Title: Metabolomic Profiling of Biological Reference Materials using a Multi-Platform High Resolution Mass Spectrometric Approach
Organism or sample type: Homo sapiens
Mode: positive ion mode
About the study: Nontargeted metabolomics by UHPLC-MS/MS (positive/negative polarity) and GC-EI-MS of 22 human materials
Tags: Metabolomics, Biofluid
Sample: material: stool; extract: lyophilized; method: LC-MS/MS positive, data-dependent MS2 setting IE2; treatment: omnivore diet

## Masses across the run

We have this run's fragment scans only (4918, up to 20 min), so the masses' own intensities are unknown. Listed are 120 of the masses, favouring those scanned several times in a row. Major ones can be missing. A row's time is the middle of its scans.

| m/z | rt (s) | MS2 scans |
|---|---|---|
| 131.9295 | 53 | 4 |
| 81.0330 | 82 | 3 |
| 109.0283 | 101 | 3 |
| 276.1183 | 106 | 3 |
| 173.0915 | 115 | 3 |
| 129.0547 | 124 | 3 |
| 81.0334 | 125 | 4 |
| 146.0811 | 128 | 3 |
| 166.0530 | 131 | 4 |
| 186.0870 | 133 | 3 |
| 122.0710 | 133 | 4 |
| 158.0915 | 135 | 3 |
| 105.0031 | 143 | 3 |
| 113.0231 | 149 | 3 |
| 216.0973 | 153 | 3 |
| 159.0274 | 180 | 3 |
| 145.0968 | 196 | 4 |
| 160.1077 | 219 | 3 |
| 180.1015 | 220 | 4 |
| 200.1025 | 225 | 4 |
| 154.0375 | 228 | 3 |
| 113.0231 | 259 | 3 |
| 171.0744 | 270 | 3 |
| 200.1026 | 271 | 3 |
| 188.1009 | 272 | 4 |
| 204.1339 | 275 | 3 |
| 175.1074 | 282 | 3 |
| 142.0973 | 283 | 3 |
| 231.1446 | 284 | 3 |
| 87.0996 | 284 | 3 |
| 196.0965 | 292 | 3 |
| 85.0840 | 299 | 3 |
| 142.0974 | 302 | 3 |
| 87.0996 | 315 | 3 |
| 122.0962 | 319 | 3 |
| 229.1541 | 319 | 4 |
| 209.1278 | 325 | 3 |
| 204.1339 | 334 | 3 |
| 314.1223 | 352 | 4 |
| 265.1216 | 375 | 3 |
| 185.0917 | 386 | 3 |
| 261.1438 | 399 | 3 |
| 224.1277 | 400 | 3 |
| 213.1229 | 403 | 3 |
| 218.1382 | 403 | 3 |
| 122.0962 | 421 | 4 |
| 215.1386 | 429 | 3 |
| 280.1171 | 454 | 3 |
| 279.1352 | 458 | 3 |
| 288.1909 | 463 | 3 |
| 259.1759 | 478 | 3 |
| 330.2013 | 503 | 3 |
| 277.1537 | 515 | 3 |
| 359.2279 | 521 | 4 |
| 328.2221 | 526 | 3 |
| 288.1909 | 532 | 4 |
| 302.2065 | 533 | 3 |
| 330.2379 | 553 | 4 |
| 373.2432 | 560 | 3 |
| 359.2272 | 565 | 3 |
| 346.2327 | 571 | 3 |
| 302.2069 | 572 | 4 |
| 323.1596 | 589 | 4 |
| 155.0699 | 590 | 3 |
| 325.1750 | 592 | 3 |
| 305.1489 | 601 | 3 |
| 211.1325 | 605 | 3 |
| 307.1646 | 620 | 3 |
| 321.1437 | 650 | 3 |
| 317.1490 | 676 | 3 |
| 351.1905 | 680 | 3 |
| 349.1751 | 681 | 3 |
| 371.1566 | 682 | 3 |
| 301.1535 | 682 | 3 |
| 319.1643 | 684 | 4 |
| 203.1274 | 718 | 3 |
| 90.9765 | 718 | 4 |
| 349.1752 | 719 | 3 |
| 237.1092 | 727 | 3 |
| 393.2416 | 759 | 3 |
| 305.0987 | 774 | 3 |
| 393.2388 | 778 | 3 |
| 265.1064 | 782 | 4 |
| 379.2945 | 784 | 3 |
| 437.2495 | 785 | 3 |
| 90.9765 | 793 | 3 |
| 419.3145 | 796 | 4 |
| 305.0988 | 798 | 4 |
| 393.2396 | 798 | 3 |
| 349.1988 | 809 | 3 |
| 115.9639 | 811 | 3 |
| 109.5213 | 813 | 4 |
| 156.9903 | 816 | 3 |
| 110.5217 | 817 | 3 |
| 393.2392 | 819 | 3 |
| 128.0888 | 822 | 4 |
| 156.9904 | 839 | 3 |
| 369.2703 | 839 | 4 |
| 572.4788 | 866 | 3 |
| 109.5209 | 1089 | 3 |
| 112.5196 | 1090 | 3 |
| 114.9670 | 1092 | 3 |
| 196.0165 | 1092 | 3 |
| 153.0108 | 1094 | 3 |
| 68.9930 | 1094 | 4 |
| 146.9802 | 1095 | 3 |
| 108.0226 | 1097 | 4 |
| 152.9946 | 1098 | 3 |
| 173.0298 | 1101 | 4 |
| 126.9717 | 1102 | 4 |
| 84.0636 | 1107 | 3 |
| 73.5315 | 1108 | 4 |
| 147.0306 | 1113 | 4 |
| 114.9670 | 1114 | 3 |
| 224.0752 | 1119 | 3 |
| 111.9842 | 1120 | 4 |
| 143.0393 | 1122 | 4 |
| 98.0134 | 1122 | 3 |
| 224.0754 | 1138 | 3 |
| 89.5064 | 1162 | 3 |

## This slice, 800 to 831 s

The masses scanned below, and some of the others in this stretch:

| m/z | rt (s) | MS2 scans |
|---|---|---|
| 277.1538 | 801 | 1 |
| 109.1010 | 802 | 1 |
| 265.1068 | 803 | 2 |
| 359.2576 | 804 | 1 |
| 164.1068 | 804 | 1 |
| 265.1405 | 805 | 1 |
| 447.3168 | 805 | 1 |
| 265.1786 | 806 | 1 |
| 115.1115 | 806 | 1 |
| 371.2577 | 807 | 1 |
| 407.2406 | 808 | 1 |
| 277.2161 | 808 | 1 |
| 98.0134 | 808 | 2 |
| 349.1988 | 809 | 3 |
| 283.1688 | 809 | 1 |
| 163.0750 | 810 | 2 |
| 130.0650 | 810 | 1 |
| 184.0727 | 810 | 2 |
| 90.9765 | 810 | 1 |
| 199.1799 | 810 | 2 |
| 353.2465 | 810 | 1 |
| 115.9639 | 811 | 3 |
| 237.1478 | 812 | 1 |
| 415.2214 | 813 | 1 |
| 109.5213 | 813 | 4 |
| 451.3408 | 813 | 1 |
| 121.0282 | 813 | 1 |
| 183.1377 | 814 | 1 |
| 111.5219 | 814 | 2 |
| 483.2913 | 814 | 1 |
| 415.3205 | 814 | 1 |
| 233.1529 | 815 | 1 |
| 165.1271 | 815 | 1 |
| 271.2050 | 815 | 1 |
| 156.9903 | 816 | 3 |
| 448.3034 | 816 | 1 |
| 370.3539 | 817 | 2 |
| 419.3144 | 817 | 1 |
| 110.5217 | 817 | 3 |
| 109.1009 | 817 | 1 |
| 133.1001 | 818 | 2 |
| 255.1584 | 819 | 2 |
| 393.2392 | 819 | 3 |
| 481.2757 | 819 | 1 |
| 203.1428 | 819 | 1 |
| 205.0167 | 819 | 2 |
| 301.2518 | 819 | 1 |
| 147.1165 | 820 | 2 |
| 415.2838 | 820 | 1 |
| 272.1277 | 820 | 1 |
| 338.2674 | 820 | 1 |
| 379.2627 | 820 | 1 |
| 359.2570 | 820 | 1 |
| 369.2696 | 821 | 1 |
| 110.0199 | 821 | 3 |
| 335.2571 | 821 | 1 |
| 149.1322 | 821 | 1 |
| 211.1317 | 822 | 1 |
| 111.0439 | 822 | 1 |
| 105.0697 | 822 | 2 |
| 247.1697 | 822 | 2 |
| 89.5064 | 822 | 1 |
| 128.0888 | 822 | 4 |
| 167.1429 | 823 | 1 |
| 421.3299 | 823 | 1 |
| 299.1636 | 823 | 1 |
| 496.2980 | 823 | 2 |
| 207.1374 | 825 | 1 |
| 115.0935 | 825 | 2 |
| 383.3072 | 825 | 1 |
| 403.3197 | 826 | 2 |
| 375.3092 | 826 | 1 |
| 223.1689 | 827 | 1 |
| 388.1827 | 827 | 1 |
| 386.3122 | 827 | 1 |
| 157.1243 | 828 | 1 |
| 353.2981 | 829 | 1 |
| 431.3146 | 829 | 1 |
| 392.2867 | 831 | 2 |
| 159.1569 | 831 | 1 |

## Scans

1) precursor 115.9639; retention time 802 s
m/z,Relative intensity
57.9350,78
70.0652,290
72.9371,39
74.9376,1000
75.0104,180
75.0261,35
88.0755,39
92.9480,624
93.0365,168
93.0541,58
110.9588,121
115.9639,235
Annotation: Likely inorganic or metal-containing ion.

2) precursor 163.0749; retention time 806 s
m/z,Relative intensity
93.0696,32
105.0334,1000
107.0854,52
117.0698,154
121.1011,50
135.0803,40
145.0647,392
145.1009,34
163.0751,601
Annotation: The ion is C10H11O2+.
Assigned peaks: 105.0334 C7H5O+ (C3H6O lost) | 107.0854 C8H11+ (C2O2 lost) | 117.0698 C9H9+ (CH2O2 lost) | 135.0803 C9H11O+ (CO lost) | 145.0647 C10H9O+ (H2O lost) | 163.0751 C10H11O2+ (precursor)
Possible structures for C10H10O2 [M+H]+ (probability): 38% Allyl benzoate, C=CCOC(=O)c1ccccc1 | 10% Benzoylacetone, CC(=O)CC(=O)c1ccccc1 | 6% cyclopropyl benzoate, O=C(OC1CC1)c1ccccc1 | 46% none of these

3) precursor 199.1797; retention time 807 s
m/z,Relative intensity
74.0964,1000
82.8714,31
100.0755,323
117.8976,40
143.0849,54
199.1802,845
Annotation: Ion C11H23N2O+, likely [M+H]+ of C11H22N2O; structure open. Class: Organic carbonic acids and derivatives.
Assigned peaks: 74.0964 C4H12N+ | 100.0755 C5H10NO+ (C6H13N lost) | 199.1802 C11H23N2O+ (precursor)
Possible structures for C11H22N2O [M+H]+ (probability): 42% 3-cyclohexyl-1,1-diethylurea, CCN(CC)C(=O)NC1CCCCC1 | 58% none of these

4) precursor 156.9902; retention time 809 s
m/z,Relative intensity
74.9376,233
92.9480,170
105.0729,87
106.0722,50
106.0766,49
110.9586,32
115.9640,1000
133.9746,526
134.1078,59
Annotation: Likely inorganic or metal-containing ion.

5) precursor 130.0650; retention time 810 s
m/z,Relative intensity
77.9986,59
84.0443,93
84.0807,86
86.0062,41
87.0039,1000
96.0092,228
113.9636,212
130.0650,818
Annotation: No formula scored well. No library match.

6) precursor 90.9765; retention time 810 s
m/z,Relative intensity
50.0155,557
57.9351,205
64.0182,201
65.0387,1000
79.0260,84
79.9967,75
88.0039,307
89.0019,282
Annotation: No formula scored well. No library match.

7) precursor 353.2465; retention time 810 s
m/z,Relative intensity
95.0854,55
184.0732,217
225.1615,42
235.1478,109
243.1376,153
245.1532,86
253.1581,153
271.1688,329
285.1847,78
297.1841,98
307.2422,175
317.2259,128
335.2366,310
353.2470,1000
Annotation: Mass differences fit H2O to 335.2366, 2 H2O to 317.2259, CH2O2 to 307.2422, C4H8 to 297.1841. Small ions: 95.0854 C7H11+. No formula scored well. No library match.

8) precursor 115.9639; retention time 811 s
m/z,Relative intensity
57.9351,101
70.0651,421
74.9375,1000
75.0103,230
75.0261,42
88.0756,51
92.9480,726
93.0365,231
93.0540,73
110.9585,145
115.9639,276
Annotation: Likely inorganic or metal-containing ion.

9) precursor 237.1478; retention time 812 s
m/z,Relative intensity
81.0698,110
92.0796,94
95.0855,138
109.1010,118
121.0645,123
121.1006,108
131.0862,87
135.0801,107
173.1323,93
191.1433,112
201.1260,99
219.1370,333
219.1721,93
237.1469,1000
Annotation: The ion is C14H21O3+.
Assigned peaks: 81.0698 C6H9+ | 95.0855 C7H11+ | 109.1010 C8H13+ | 121.0645 C8H9O+ | 121.1006 C9H13+ | 131.0862 C10H11+ | 135.0801 C9H11O+ | 173.1323 C13H17+ (CH2O2 + H2O lost) | 191.1433 C13H19O+ (CH2O2 lost) | 219.1370 C14H19O2+ (H2O lost) | 237.1469 C14H21O3+ (precursor)

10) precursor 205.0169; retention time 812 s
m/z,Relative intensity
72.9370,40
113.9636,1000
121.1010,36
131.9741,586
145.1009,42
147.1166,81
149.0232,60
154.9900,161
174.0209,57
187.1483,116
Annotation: Likely inorganic or metal-containing ion.

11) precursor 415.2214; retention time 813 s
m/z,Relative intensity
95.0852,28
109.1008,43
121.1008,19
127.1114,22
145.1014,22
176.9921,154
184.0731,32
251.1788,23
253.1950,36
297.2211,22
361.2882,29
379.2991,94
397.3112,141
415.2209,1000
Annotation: [M+Na]+ of C19H37O6P; probably CPA(16:0/0:0), CCCCCCCCCCCCCCCC(=O)OCC1COP(=O)(O)O1 or a near isomer.

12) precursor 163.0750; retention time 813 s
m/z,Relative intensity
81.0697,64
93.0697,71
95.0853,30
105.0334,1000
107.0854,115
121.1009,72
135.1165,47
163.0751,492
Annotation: The ion is C10H11O2+.
Assigned peaks: 81.0697 C6H9+ (C4H2O2 lost) | 93.0697 C7H9+ (C3H2O2 lost) | 105.0334 C7H5O+ (C3H6O lost) | 107.0854 C8H11+ (C2O2 lost) | 163.0751 C10H11O2+ (precursor)

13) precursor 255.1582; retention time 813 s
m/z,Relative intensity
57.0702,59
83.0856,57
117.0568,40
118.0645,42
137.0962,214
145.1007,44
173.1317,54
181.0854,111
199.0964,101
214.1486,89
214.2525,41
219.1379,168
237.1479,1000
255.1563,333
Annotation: Ion C14H23O4+, likely [M+H]+ of C14H22O4; structure open.
Assigned peaks: 57.0702 C4H9+ | 83.0856 C6H11+ | 137.0962 C9H13O+ | 145.1007 C11H13+ | 173.1317 C13H17+ | 181.0854 C10H13O3+ (C4H10O lost) | 199.0964 C10H15O4+ (C4H8 lost) | 219.1379 C14H19O2+ (2 H2O lost) | 237.1479 C14H21O3+ (H2O lost) | 255.1563 C14H23O4+ (precursor)
Possible structures for C14H22O4 [M+H]+ (probability): 10% CC(C)CCC(=O)C1=C(O)C(CC(C)C)OC1=O | 10% CC(C)CCC1OC(=O)C(C(=O)CC(C)C)=C1O | 80% none of these

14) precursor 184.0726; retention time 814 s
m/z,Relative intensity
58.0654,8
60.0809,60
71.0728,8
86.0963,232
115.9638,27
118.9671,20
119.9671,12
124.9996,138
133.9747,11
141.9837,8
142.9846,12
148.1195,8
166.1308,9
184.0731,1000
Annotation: The ion is C5H15NO4P+.
Assigned peaks: 60.0809 C3H10N+ | 86.0963 C5H12N+ (H3PO4 lost) | 124.9996 C2H6O4P+ (C3H9N lost) | 184.0731 C5H15NO4P+ (precursor)

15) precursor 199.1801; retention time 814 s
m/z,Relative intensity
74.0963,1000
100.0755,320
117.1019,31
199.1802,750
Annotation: Ion C11H23N2O+, likely [M+H]+ of C11H22N2O; structure open. Class: Organic carbonic acids and derivatives.
Assigned peaks: 74.0963 C4H12N+ | 100.0755 C5H10NO+ (C6H13N lost) | 199.1802 C11H23N2O+ (precursor)
Possible structures for C11H22N2O [M+H]+ (probability): 20% 3-cyclohexyl-1,1-diethylurea, CCN(CC)C(=O)NC1CCCCC1 | 80% none of these

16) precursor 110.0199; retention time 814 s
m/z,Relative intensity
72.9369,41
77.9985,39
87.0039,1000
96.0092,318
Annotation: Likely inorganic or metal-containing ion.

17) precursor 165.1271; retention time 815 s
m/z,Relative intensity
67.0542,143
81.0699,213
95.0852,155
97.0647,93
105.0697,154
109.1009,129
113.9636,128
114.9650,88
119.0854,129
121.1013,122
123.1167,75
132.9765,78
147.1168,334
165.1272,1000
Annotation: The ion is C11H17O+. Class: Organooxygen compounds.
Assigned peaks: 67.0542 C5H7+ (C6H10O lost) | 81.0699 C6H9+ (C5H8O lost) | 95.0852 C7H11+ (C4H6O lost) | 97.0647 C6H9O+ (C5H8 lost) | 105.0697 C8H9+ (C3H8O lost) | 109.1009 C8H13+ (C3H4O lost) | 119.0854 C9H11+ (C2H6O lost) | 121.1013 C9H13+ (C2H4O lost) | 123.1167 C9H15+ (C2H2O lost) | 147.1168 C11H15+ (H2O lost) | 165.1272 C11H17O+ (precursor)

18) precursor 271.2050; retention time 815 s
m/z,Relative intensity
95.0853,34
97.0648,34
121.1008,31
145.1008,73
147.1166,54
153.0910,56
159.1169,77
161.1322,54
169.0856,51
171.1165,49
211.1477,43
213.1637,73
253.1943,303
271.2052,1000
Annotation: The ion is C19H27O+. Class: Steroids and steroid derivatives.
Assigned peaks: 95.0853 C7H11+ | 97.0648 C6H9O+ | 121.1008 C9H13+ | 145.1008 C11H13+ | 147.1166 C11H15+ | 159.1169 C12H15+ | 161.1322 C12H17+ | 171.1165 C13H15+ | 211.1477 C16H19+ (C3H8O lost) | 213.1637 C16H21+ (C3H6O lost) | 253.1943 C19H25+ (H2O lost) | 271.2052 C19H27O+ (precursor)

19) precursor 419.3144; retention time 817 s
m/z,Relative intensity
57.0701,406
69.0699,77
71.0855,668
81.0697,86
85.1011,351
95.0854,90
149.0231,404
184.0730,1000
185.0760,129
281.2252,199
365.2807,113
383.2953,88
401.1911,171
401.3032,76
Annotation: Level 4: C26H43O4+.
Assigned peaks: 57.0701 C4H9+ | 69.0699 C5H9+ | 71.0855 C5H11+ | 81.0697 C6H9+ | 85.1011 C6H13+ | 95.0854 C7H11+ | 149.0231 C8H5O3+ | 401.3032 C26H41O3+ (H2O lost)

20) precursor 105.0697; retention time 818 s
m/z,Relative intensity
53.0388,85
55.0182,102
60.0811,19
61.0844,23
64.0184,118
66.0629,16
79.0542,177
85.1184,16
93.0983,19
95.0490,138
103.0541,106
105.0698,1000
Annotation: The ion is C8H9+.

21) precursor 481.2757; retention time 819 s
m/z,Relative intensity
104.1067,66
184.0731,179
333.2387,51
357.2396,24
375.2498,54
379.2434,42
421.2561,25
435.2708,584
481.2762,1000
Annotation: Mass differences fit CH2O2 to 435.2708. Small ions: 104.1067 C5H14NO+. No formula scored well. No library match.

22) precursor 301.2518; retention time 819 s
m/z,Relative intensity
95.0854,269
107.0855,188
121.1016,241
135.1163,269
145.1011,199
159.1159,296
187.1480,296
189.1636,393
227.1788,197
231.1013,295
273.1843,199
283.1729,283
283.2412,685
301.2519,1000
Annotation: The ion is C21H33O+. Class: Steroids and steroid derivatives.
Assigned peaks: 95.0854 C7H11+ | 107.0855 C8H11+ | 121.1016 C9H13+ | 135.1163 C10H15+ | 145.1011 C11H13+ | 159.1159 C12H15+ | 187.1480 C14H19+ | 189.1636 C14H21+ | 227.1788 C17H23+ (C4H10O lost) | 283.2412 C21H31+ (H2O lost) | 301.2519 C21H33O+ (precursor)

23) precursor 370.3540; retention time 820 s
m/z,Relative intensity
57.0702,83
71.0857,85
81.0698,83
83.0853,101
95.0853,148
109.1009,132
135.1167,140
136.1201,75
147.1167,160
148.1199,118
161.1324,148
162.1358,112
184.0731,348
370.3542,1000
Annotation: Small ions: 161.1324 C12H17+, 147.1167 C11H15+, 135.1167 C10H15+, 109.1009 C8H13+, 95.0853 C7H11+, 83.0853 C6H11+, 81.0698 C6H9+, 71.0857 C5H11+, 57.0702 C4H9+. No formula scored well. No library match.

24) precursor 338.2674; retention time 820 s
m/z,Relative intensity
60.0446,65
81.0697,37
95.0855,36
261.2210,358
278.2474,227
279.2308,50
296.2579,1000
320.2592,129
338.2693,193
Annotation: The ion is C20H36NO3+.
Assigned peaks: 60.0446 C2H6NO+ | 261.2210 C18H29O+ (C2H7NO2 lost) | 278.2474 C18H32NO+ (C2H4O2 lost) | 279.2308 C18H31O2+ (C2H5NO lost) | 296.2579 C18H34NO2+ (C2H2O lost) | 338.2693 C20H36NO3+ (precursor)
Possible structures for C20H35NO3 [M+H]+ (probability): 25% 2-acetamidooctadeca-9,12-dienoic acid, CCCCCC=CCC=CCCCCCCC(NC(C)=O)C(=O)O | 12% [(2S,3R,11E)-2-acetamidohexadeca-11,15-dien-3-yl] acetate, C=CCCC=CCCCCCCCC(OC(C)=O)C(C)NC(C)=O | 3% CC(=O)NCCCCCC=CCC=CCCCCCCCC(=O)O (in silico) | 60% none of these

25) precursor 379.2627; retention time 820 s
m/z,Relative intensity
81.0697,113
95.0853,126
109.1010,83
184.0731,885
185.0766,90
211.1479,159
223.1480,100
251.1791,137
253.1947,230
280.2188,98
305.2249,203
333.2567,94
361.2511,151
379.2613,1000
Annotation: Mass differences fit CH2O2 to 333.2567. Small ions: 109.1010 C8H13+, 95.0853 C7H11+, 81.0697 C6H9+. No formula scored well. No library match.

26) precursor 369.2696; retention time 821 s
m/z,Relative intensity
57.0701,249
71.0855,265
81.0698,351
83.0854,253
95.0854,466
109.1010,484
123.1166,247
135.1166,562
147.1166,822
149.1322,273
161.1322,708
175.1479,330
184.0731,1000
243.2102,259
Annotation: Small ions: 161.1322 C12H17+, 149.1322 C11H17+, 147.1166 C11H15+, 135.1166 C10H15+, 123.1166 C9H15+, 109.1010 C8H13+, 95.0854 C7H11+, 83.0854 C6H11+, 81.0698 C6H9+, 71.0855 C5H11+, 57.0701 C4H9+. No formula scored well. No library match.

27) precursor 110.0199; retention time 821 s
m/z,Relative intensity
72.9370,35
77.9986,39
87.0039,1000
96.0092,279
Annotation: Likely inorganic or metal-containing ion.

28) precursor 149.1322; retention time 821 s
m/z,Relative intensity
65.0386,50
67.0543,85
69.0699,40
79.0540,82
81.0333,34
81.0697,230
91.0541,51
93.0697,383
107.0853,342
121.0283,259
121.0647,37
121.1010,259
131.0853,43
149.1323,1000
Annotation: The ion is C11H17+.
Assigned peaks: 65.0386 C5H5+ (C6H12 lost) | 67.0543 C5H7+ (C6H10 lost) | 69.0699 C5H9+ (C6H8 lost) | 79.0540 C6H7+ (C5H10 lost) | 81.0697 C6H9+ (C5H8 lost) | 91.0541 C7H7+ (C4H10 lost) | 93.0697 C7H9+ (C4H8 lost) | 107.0853 C8H11+ (C3H6 lost) | 121.1010 C9H13+ (C2H4 lost) | 149.1323 C11H17+ (precursor)

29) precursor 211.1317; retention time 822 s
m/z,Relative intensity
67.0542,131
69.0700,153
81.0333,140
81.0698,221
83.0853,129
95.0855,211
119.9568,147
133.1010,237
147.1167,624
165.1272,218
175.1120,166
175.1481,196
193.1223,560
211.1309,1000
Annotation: [M+H]+ of C12H18O3. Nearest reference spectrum Jasmonic acid, CCC=CCC1C(=O)CCC1CC(=O)O; the fit is partial, so an isomer is as likely. Belongs to Fatty Acyls.
Assigned peaks: 67.0542 C5H7+ | 69.0700 C5H9+ | 81.0698 C6H9+ | 83.0853 C6H11+ | 95.0855 C7H11+ | 133.1010 C10H13+ (C2H6O3 lost) | 147.1167 C11H15+ (CH2O2 + H2O lost) | 165.1272 C11H17O+ (CH2O2 lost) | 175.1120 C12H15O+ (2 H2O lost) | 193.1223 C12H17O2+ (H2O lost) | 211.1309 C12H19O3+ (precursor)

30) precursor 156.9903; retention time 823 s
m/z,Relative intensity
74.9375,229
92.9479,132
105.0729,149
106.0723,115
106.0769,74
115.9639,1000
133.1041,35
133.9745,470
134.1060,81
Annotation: Likely inorganic or metal-containing ion. This scan alone may not settle the call.

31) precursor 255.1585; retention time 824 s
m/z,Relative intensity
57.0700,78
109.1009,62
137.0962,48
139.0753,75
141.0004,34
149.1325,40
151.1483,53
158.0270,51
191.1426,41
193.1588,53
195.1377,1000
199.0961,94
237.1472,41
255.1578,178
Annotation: The ion is C14H23O4+.
Assigned peaks: 57.0700 C4H9+ | 109.1009 C8H13+ | 137.0962 C9H13O+ | 139.0753 C8H11O2+ | 149.1325 C11H17+ | 151.1483 C11H19+ | 191.1426 C13H19O+ (CH2O2 + H2O lost) | 193.1588 C13H21O+ (CH2O3 lost) | 195.1377 C12H19O2+ (C2H4O2 lost) | 199.0961 C10H15O4+ (C4H8 lost) | 237.1472 C14H21O3+ (H2O lost) | 255.1578 C14H23O4+ (precursor)

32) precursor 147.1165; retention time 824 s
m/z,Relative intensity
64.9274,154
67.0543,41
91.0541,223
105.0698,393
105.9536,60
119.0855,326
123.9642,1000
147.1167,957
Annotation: Ion formula probably C11H15+.

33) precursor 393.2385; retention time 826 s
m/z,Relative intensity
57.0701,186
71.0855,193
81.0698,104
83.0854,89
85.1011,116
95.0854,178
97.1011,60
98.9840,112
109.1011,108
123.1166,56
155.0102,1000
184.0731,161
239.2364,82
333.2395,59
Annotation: The ion is C19H38O6P+. Class: Glycerophospholipids.
Assigned peaks: 57.0701 C4H9+ | 71.0855 C5H11+ | 81.0698 C6H9+ | 83.0854 C6H11+ | 85.1011 C6H13+ | 95.0854 C7H11+ | 97.1011 C7H13+ | 98.9840 H4O4P+ | 109.1011 C8H13+ | 123.1166 C9H15+ | 155.0102 C3H8O5P+ | 239.2364 C16H31O+

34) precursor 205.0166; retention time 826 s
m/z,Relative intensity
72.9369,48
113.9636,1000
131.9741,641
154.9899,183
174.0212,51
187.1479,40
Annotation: Likely inorganic or metal-containing ion.

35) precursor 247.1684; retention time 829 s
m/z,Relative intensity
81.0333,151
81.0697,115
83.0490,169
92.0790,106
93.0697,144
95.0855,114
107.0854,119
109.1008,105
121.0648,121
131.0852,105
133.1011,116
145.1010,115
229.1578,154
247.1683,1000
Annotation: The ion is C16H23O2+.
Assigned peaks: 81.0333 C5H5O+ | 81.0697 C6H9+ | 83.0490 C5H7O+ | 93.0697 C7H9+ | 95.0855 C7H11+ | 107.0854 C8H11+ | 109.1008 C8H13+ | 121.0648 C8H9O+ | 131.0852 C10H11+ | 133.1011 C10H13+ | 145.1010 C11H13+ | 229.1578 C16H21O+ (H2O lost) | 247.1683 C16H23O2+ (precursor)

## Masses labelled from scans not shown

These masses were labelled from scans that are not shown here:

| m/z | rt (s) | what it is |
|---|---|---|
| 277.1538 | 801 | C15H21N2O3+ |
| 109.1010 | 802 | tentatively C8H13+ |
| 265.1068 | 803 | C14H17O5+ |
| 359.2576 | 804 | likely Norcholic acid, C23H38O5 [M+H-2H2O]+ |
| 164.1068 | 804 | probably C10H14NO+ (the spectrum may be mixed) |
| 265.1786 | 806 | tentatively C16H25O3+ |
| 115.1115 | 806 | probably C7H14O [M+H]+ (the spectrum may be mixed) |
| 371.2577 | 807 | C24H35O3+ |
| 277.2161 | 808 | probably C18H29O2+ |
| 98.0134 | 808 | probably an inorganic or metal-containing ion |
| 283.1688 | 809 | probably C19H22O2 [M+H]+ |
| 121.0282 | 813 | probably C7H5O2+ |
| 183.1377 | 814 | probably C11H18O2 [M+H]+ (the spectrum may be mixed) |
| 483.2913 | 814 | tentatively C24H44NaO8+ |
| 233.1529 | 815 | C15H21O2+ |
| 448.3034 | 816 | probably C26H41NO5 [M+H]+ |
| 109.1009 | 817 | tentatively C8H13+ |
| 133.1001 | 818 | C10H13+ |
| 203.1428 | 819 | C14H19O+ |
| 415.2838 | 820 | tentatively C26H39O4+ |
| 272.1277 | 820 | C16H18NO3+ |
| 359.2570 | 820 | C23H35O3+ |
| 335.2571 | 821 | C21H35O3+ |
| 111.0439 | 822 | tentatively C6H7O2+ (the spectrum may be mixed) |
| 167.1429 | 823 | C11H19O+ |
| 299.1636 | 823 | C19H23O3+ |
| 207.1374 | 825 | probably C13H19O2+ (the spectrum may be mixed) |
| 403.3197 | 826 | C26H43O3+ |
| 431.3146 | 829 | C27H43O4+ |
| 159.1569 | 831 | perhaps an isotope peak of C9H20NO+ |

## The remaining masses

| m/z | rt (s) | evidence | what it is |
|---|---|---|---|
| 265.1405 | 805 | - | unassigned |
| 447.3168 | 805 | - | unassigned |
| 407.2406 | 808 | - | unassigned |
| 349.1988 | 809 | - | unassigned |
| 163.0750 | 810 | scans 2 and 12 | C10H11O2+ |
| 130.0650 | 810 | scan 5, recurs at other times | unassigned (perhaps background, or a peak's tail) |
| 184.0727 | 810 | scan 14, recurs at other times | C5H15NO4P+ (perhaps background, or a peak's tail) |
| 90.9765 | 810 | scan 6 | unassigned |
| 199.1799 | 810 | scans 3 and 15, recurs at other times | probably C11H22N2O [M+H]+ (perhaps background, or a peak's tail) |
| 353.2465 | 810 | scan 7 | unassigned |
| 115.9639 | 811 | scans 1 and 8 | probably an inorganic or metal-containing ion |
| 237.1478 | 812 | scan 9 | C14H21O3+ |
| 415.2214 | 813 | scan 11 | likely CPA(16:0/0:0) or an isomer, C19H37O6P [M+Na]+ |
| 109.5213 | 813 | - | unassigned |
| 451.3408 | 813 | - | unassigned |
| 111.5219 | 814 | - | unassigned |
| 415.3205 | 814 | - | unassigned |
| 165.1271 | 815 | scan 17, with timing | probably [M+H-H2O]+ of the molecule that gives 183.1377 (C11H18O2) |
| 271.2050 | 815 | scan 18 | C19H27O+ |
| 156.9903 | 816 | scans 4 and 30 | probably an inorganic or metal-containing ion |
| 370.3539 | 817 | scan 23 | unassigned |
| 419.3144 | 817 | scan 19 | C26H43O4+ |
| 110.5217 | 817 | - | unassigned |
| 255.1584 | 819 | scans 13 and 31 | probably C14H22O4 [M+H]+ |
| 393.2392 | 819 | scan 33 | C19H38O6P+ |
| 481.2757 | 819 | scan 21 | unassigned |
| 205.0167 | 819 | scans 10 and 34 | probably an inorganic or metal-containing ion |
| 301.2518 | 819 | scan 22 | C21H33O+ |
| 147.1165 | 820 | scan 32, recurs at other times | tentatively C11H15+ (perhaps background, or a peak's tail) |
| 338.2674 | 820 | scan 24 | C20H36NO3+ |
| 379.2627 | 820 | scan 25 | unassigned |
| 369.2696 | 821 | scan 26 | unassigned |
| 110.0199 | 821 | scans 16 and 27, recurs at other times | probably an inorganic or metal-containing ion (perhaps background, or a peak's tail) |
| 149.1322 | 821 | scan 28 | C11H17+ |
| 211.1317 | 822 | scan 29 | tentatively Jasmonic acid or an isomer, C12H18O3 [M+H]+ |
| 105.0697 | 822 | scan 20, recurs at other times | probably C8H9+ (perhaps background, or a peak's tail) |
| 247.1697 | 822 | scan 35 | C16H23O2+ |
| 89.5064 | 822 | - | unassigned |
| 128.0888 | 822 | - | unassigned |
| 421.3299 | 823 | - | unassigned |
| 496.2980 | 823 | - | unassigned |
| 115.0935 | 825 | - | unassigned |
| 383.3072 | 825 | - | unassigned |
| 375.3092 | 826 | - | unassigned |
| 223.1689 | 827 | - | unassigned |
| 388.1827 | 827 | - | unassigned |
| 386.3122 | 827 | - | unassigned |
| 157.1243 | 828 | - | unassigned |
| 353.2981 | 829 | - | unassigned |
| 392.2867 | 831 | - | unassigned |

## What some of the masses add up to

- At 814 s, 2 masses probably come from one molecule, C11H18O2: 183.1377 [M+H]+ and 165.1271 [M+H-H2O]+.